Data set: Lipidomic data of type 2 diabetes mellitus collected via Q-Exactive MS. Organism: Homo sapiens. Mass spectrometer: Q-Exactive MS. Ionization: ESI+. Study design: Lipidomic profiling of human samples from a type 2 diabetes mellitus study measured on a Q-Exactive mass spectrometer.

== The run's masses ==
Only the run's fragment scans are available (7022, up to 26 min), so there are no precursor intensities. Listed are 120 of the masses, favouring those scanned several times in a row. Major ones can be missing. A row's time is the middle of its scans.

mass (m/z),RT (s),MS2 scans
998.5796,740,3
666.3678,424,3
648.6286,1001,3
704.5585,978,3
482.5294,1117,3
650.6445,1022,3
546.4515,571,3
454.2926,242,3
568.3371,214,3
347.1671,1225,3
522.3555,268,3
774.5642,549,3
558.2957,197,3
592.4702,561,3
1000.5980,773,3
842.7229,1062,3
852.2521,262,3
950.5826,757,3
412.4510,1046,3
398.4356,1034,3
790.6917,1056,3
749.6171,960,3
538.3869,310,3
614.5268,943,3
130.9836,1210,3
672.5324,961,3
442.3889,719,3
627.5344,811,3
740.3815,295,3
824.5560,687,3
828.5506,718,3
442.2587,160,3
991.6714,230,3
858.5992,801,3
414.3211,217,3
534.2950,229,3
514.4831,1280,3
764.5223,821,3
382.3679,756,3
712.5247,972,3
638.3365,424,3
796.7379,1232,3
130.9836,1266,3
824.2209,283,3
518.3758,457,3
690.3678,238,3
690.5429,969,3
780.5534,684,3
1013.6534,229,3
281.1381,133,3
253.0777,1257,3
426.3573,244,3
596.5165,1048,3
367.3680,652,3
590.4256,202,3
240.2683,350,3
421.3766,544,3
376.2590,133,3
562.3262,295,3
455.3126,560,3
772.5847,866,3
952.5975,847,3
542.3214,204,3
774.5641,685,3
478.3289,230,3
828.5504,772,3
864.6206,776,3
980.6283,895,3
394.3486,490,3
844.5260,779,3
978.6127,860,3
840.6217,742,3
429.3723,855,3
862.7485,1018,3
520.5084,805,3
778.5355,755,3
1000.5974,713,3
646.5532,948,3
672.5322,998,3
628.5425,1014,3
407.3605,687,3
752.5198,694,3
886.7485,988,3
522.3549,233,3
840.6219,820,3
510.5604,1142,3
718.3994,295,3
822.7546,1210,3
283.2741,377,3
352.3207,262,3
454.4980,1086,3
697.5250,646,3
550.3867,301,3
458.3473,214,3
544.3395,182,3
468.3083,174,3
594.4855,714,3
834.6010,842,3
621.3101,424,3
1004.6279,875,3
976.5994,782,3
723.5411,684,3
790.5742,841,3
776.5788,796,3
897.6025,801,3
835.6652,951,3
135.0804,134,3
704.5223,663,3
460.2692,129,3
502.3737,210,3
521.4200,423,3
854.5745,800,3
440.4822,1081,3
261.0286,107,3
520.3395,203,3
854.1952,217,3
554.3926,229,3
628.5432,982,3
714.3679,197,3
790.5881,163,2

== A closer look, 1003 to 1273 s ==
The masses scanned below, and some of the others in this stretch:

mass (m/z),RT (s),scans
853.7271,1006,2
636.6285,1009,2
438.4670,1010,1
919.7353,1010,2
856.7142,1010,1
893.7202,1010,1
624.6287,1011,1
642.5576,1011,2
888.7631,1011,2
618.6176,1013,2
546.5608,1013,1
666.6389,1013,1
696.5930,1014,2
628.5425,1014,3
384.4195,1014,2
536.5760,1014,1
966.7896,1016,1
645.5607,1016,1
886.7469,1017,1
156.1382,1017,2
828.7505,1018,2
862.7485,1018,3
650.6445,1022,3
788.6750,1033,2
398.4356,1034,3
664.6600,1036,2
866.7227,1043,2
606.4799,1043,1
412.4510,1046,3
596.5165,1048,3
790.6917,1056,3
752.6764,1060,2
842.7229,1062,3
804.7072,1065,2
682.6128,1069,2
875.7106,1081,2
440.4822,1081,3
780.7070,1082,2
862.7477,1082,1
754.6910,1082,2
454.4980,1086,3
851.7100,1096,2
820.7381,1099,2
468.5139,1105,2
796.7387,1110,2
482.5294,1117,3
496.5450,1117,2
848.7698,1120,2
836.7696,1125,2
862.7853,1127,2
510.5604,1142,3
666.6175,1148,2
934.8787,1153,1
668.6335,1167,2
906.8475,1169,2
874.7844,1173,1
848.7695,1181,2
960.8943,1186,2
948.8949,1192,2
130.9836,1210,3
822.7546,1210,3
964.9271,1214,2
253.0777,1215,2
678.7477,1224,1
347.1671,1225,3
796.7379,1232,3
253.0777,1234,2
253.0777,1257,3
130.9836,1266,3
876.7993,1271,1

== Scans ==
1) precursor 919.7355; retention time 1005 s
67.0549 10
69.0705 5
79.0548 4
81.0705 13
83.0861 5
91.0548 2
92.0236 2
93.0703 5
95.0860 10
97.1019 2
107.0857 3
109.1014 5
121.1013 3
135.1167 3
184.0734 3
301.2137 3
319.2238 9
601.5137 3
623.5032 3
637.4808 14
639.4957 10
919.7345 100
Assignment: Tentative composition C57H100NaO7+.
Peaks:
67.0549 C5H7+
69.0705 C5H9+
79.0548 C6H7+
81.0705 C6H9+
83.0861 C6H11+
91.0548 C7H7+
93.0703 C7H9+
95.0860 C7H11+
97.1019 C7H13+
107.0857 C8H11+
109.1014 C8H13+
121.1013 C9H13+
135.1167 C10H15+
637.4808 C39H66NaO5+
639.4957 C39H68NaO5+
919.7345 C57H100NaO7+ precursor

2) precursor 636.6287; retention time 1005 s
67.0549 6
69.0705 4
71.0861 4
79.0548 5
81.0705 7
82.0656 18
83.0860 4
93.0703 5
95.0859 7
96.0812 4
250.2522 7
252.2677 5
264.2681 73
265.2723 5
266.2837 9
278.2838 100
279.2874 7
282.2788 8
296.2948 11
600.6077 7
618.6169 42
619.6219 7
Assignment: Fragments are those of a ceramide. Mass fits Cer 41:1;O2, C41H81NO3, as [M+H]+. Sum composition; the individual chains are not resolved.
Peaks:
67.0549 C5H7+
69.0705 C5H9+
79.0548 C6H7+
81.0705 C6H9+
82.0656 C5H8N+
83.0860 C6H11+
93.0703 C7H9+
95.0859 C7H11+
296.2948 C19H38NO+
600.6077 C41H78NO+ loss of 2 H2O

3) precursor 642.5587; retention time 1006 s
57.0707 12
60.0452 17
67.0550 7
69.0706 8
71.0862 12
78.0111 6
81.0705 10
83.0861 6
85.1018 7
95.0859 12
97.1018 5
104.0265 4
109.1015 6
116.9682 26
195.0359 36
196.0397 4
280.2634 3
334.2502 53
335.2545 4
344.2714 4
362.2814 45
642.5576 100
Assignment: Low-mass fragments fit 109.1015 C8H13+, 97.1018 C7H13+, 95.0859 C7H11+, 85.1018 C6H13+, 83.0861 C6H11+, 81.0705 C6H9+, 71.0862 C5H11+, 69.0706 C5H9+. No formula scored well. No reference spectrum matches.

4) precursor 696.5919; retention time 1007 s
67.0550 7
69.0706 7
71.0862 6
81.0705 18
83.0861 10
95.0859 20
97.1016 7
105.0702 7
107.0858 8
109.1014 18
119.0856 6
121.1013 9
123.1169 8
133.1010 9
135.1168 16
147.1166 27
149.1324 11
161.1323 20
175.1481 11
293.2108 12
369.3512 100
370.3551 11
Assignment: Likely formula C45H74O4 ([M+NH4]+, ion C45H78NO4+). Likely class: Steroids and steroid derivatives.
Peaks:
67.0550 C5H7+
69.0706 C5H9+
71.0862 C5H11+
81.0705 C6H9+
83.0861 C6H11+
95.0859 C7H11+
97.1016 C7H13+
105.0702 C8H9+
107.0858 C8H11+
109.1014 C8H13+
119.0856 C9H11+
121.1013 C9H13+
123.1169 C9H15+
133.1010 C10H13+
135.1168 C10H15+
147.1166 C11H15+
149.1324 C11H17+
161.1323 C12H17+
175.1481 C13H19+

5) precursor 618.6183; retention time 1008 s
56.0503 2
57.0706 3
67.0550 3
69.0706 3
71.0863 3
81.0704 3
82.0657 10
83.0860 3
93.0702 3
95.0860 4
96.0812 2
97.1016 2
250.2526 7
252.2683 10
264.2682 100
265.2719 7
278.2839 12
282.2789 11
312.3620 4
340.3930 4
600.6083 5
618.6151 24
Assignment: Elutes with scan 2, and together they fit one molecule, C41H81NO3, as [M+H]+ there and [M+H-H2O]+ here. The ion is then C41H80NO2+.

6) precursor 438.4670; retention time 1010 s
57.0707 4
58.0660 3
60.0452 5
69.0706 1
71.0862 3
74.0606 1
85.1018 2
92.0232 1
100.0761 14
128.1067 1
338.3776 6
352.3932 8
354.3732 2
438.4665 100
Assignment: Likely formula C29H59NO ([M+H]+, ion C29H60NO+).
Peaks:
57.0707 C4H9+
58.0660 C3H8N+
60.0452 C2H6NO+
69.0706 C5H9+
71.0862 C5H11+
85.1018 C6H13+
100.0761 C5H10NO+
354.3732 C23H48NO+ loss of C6H12
438.4665 C29H60NO+ precursor

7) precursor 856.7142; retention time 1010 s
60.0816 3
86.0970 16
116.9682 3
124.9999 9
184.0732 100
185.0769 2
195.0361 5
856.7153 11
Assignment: Lipid: PC O-42:2 (C50H98NO7P, [M+H]+).
Peaks:
86.0970 C5H12N+
124.9999 C2H6O4P+
184.0732 C5H15NO4P+
856.7153 C50H99NO7P+ precursor

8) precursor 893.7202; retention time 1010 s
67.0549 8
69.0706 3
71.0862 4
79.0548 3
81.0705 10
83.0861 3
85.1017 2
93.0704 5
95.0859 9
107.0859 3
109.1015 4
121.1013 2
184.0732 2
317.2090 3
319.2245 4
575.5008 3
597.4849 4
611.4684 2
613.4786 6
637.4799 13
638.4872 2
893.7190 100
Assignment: Composition C55H98NaO7+; not identified further. Likely class: Glycerolipids.
Peaks:
67.0549 C5H7+
69.0706 C5H9+
71.0862 C5H11+
79.0548 C6H7+
81.0705 C6H9+
83.0861 C6H11+
85.1017 C6H13+
93.0704 C7H9+
95.0859 C7H11+
107.0859 C8H11+
109.1015 C8H13+
121.1013 C9H13+
317.2090 C18H30NaO3+
319.2245 C18H32NaO3+
575.5008 C35H68NaO4+
893.7190 C55H98NaO7+ precursor

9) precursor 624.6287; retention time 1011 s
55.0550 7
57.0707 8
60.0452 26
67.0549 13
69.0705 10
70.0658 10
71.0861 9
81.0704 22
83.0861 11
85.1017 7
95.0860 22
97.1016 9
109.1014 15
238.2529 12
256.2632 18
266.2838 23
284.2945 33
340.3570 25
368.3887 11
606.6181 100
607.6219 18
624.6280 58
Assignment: [M+H]+ of Cer 40:0;O2, C40H81NO3.
Peaks:
55.0550 C4H7+
57.0707 C4H9+
60.0452 C2H6NO+
67.0549 C5H7+
69.0705 C5H9+
70.0658 C4H8N+
71.0861 C5H11+
81.0704 C6H9+
83.0861 C6H11+
85.1017 C6H13+
95.0860 C7H11+
97.1016 C7H13+
109.1014 C8H13+
238.2529 C16H32N+
368.3887 C24H50NO+
606.6181 C40H80NO2+ loss of H2O
624.6280 C40H82NO3+ precursor

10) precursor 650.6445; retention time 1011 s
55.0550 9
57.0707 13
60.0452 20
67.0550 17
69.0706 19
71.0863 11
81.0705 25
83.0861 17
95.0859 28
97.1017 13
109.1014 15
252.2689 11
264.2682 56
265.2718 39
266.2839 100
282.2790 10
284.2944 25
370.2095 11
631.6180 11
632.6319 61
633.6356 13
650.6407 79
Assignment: The fragments point to ceramide: Cer 18:1;O2/24:0, C42H83NO3, [M+H]+.
Peaks:
55.0550 C4H7+
57.0707 C4H9+
60.0452 C2H6NO+
67.0550 C5H7+
69.0706 C5H9+
71.0863 C5H11+
81.0705 C6H9+
83.0861 C6H11+
95.0859 C7H11+
97.1017 C7H13+
109.1014 C8H13+
252.2689 C17H34N+
282.2790 C18H36NO+
650.6407 C42H84NO3+ precursor

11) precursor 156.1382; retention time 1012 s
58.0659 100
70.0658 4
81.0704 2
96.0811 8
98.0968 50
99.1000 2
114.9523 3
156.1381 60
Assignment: Tentatively Triacetonamine, CC1(C)CC(=O)CC(C)(C)N1 (C9H17NO, [M+H]+).
Structure candidates for C9H17NO [M+H]+, most likely first:
Triacetonamine, CC1(C)CC(=O)CC(C)(C)N1: 0.66
none of these: 0.34
Peaks:
58.0659 C3H8N+ loss of C6H10O
70.0658 C4H8N+ loss of C5H10O
96.0811 C6H10N+ loss of C3H8O
98.0968 C6H12N+ loss of C3H6O
156.1381 C9H18NO+ precursor

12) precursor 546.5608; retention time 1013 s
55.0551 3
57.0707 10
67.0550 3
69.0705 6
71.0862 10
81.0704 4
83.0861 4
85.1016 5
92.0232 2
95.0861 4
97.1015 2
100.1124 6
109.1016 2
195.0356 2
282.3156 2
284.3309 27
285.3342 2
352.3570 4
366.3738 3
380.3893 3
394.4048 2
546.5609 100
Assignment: Likely formula C37H71NO ([M+H]+, ion C37H72NO+).
Peaks:
55.0551 C4H7+
57.0707 C4H9+
67.0550 C5H7+
69.0705 C5H9+
71.0862 C5H11+
81.0704 C6H9+
83.0861 C6H11+
85.1016 C6H13+
95.0861 C7H11+
97.1015 C7H13+
100.1124 C6H14N+
109.1016 C8H13+
282.3156 C19H40N+
366.3738 C24H48NO+
380.3893 C25H50NO+
394.4048 C26H52NO+
546.5609 C37H72NO+ precursor

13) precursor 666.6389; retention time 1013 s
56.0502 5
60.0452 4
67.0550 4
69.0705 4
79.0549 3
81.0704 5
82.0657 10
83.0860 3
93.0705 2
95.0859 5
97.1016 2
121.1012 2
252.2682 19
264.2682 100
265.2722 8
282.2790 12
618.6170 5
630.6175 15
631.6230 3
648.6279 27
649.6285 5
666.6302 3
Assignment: Tentatively the lipid Cer 42:1;O3 (C42H83NO4, [M+H]+).

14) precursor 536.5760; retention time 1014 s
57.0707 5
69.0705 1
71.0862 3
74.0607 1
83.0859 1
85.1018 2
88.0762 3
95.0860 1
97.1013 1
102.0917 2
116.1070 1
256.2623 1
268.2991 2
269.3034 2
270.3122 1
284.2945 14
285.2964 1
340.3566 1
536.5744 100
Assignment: Low-mass fragments fit 116.1070 C6H14NO+, 102.0917 C5H12NO+, 88.0762 C4H10NO+, 85.1018 C6H13+, 74.0607 C3H8NO+, 71.0862 C5H11+, 69.0705 C5H9+. No formula scored well. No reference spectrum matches.

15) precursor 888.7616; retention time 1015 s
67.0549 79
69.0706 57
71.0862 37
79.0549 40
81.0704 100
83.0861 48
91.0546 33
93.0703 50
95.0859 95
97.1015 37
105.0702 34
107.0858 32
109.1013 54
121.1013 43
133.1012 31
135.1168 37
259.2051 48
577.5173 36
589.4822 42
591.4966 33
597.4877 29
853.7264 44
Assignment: Tentative composition C55H102NO7+.
Peaks:
67.0549 C5H7+
69.0706 C5H9+
71.0862 C5H11+
79.0549 C6H7+
81.0704 C6H9+
83.0861 C6H11+
91.0546 C7H7+
93.0703 C7H9+
95.0859 C7H11+
97.1015 C7H13+
105.0702 C8H9+
107.0858 C8H11+
109.1013 C8H13+
121.1013 C9H13+
133.1012 C10H13+
135.1168 C10H15+

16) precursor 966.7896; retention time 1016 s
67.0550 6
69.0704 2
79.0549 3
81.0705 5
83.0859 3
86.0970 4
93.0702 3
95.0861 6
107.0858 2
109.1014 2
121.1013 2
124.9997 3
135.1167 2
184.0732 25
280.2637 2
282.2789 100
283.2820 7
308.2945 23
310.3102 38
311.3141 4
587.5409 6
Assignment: Tentative composition C57H109NO8P+.

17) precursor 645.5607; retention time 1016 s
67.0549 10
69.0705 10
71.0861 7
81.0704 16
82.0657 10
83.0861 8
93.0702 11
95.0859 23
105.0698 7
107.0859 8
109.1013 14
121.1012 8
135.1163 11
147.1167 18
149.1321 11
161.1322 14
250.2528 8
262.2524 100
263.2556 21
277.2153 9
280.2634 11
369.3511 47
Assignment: Tentative composition C40H78KO3+. Another ion of the same compound would help confirm this.

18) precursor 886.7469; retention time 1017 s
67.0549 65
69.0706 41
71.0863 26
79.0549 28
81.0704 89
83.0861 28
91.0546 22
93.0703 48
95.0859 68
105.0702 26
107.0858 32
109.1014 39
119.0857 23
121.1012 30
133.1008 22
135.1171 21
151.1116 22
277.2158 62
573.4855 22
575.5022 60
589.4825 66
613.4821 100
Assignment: Tentative composition C55H100NO7+. Likely class: Glycerolipids.
Peaks:
67.0549 C5H7+
69.0706 C5H9+
71.0863 C5H11+
79.0549 C6H7+
81.0704 C6H9+
83.0861 C6H11+
91.0546 C7H7+
93.0703 C7H9+
95.0859 C7H11+
105.0702 C8H9+
107.0858 C8H11+
109.1014 C8H13+
119.0857 C9H11+
121.1012 C9H13+
133.1008 C10H13+
135.1171 C10H15+
151.1116 C10H15O+
589.4825 C37H65O5+

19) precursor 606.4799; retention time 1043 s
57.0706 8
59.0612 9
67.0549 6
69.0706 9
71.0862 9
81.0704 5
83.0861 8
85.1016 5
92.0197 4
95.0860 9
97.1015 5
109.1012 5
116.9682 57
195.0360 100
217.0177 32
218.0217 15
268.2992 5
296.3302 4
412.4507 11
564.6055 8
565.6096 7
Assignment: Low-mass fragments fit 95.0860 C7H11+, 83.0861 C6H11+, 81.0704 C6H9+, 71.0862 C5H11+, 69.0706 C5H9+, 67.0549 C5H7+. No formula scored well. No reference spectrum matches.

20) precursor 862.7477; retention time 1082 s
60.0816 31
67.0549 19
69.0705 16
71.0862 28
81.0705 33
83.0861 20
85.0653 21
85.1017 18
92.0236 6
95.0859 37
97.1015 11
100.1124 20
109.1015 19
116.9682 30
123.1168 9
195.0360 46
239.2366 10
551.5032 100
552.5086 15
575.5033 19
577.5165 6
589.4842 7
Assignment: Tentative composition C53H100NO7+.
Peaks:
67.0549 C5H7+
69.0705 C5H9+
71.0862 C5H11+
81.0705 C6H9+
83.0861 C6H11+
85.0653 C5H9O+
85.1017 C6H13+
95.0859 C7H11+
97.1015 C7H13+
109.1015 C8H13+
123.1168 C9H15+
551.5032 C35H67O4+
575.5033 C37H67O4+
589.4842 C37H65O5+

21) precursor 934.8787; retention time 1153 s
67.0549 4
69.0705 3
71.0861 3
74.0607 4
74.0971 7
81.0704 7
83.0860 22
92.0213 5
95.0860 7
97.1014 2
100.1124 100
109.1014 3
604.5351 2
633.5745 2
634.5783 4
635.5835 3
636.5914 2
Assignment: Tentative composition C59H116NO6+. Likely class: Glycerolipids.
Peaks:
67.0549 C5H7+
81.0704 C6H9+
83.0860 C6H11+
95.0860 C7H11+

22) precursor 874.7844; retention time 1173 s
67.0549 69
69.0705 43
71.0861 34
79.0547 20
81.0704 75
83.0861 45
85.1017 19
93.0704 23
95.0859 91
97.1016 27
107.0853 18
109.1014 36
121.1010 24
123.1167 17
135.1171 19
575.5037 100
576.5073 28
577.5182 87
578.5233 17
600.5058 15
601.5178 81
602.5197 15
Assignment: Level 3: TG 52:3 | C55H100O6 | [M+NH4]+.
Peaks:
67.0549 C5H7+
69.0705 C5H9+
71.0861 C5H11+
79.0547 C6H7+
81.0704 C6H9+
83.0861 C6H11+
85.1017 C6H13+
93.0704 C7H9+
95.0859 C7H11+
97.1016 C7H13+
107.0853 C8H11+
109.1014 C8H13+
121.1010 C9H13+
123.1167 C9H15+
135.1171 C10H15+
575.5037 C37H67O4+

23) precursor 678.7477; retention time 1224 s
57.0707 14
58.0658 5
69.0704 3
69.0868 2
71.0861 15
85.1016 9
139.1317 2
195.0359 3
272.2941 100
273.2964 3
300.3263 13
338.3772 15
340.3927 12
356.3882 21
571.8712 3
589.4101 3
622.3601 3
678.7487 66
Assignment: Low-mass fragments fit 85.1016 C6H13+, 71.0861 C5H11+. No formula scored well. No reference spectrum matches.

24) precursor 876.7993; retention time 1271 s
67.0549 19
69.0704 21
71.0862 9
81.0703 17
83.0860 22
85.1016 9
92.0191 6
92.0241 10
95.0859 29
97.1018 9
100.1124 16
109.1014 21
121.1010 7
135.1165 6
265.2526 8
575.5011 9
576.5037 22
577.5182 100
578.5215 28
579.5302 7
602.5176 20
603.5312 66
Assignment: Composition C55H106NO6+; not identified further.

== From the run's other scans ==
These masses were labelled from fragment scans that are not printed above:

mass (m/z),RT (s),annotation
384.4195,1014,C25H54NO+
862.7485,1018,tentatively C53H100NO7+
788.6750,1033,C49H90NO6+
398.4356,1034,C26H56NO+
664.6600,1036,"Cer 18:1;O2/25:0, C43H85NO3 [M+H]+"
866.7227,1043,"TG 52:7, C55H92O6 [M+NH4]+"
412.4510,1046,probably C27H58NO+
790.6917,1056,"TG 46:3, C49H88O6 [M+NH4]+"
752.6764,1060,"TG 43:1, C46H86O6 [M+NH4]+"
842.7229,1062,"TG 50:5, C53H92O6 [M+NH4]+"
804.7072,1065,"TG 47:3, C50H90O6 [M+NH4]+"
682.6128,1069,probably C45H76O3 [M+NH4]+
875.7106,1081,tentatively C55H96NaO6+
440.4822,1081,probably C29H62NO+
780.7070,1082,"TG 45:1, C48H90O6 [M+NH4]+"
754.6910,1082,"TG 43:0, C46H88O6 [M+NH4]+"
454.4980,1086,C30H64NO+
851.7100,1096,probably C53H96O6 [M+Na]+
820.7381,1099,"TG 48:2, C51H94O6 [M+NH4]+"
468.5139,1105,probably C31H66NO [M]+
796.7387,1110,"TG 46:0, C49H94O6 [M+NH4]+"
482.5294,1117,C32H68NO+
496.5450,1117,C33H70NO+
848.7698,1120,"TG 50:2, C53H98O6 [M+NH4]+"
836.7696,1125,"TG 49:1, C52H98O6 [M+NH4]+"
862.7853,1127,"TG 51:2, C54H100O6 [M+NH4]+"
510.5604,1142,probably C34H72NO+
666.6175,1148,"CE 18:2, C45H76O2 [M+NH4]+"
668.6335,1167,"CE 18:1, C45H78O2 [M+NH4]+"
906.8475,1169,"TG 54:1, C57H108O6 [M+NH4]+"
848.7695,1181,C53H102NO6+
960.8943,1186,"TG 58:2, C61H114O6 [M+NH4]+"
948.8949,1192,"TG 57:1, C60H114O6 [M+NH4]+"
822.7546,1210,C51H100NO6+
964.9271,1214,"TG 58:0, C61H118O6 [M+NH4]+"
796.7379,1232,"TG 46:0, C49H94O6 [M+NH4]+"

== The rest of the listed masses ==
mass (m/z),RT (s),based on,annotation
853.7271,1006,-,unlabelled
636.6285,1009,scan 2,"Cer 41:1;O2, C41H81NO3 [M+H]+"
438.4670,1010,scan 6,probably C29H59NO [M+H]+
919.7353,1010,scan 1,tentatively C57H100NaO7+
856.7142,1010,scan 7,"PC O-42:2, C50H98NO7P [M+H]+"
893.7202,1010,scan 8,C55H98NaO7+
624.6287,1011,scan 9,"Cer 40:0;O2, C40H81NO3 [M+H]+"
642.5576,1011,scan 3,unlabelled
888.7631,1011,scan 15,tentatively C55H102NO7+
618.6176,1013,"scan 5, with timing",probably [M+H-H2O]+ of the molecule that gives 636.6285 (Cer 41:1;O2)
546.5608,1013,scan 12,probably C37H71NO [M+H]+
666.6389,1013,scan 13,"tentatively Cer 42:1;O3, C42H83NO4 [M+H]+"
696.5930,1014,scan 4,probably C45H74O4 [M+NH4]+
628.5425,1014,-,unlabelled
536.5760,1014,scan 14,unlabelled
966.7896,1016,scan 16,tentatively C57H109NO8P+
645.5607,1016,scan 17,tentatively C40H78KO3+
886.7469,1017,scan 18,tentatively C55H100NO7+
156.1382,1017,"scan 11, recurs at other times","tentatively Triacetonamine, C9H17NO [M+H]+, usually a lab contaminant (perhaps background, or a peak's tail)"
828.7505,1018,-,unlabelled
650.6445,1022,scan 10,"Cer 18:1;O2/24:0, C42H83NO3 [M+H]+"
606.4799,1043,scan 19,unlabelled
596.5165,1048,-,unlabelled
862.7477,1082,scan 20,tentatively C53H100NO7+
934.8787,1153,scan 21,tentatively C59H116NO6+
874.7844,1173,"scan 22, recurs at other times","TG 52:3, C55H100O6 [M+NH4]+ (perhaps background, or a peak's tail)"
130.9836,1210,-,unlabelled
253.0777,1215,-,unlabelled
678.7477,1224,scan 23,unlabelled
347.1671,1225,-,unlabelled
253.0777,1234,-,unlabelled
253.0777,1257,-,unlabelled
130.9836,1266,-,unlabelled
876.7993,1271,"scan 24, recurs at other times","probably C55H106NO6+ (perhaps background, or a peak's tail)"

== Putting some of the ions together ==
- At 1009 s, 2 masses probably come from one molecule, Cer 41:1;O2 (C41H81NO3): 636.6285 [M+H]+ and 618.6176 [M+H-H2O]+.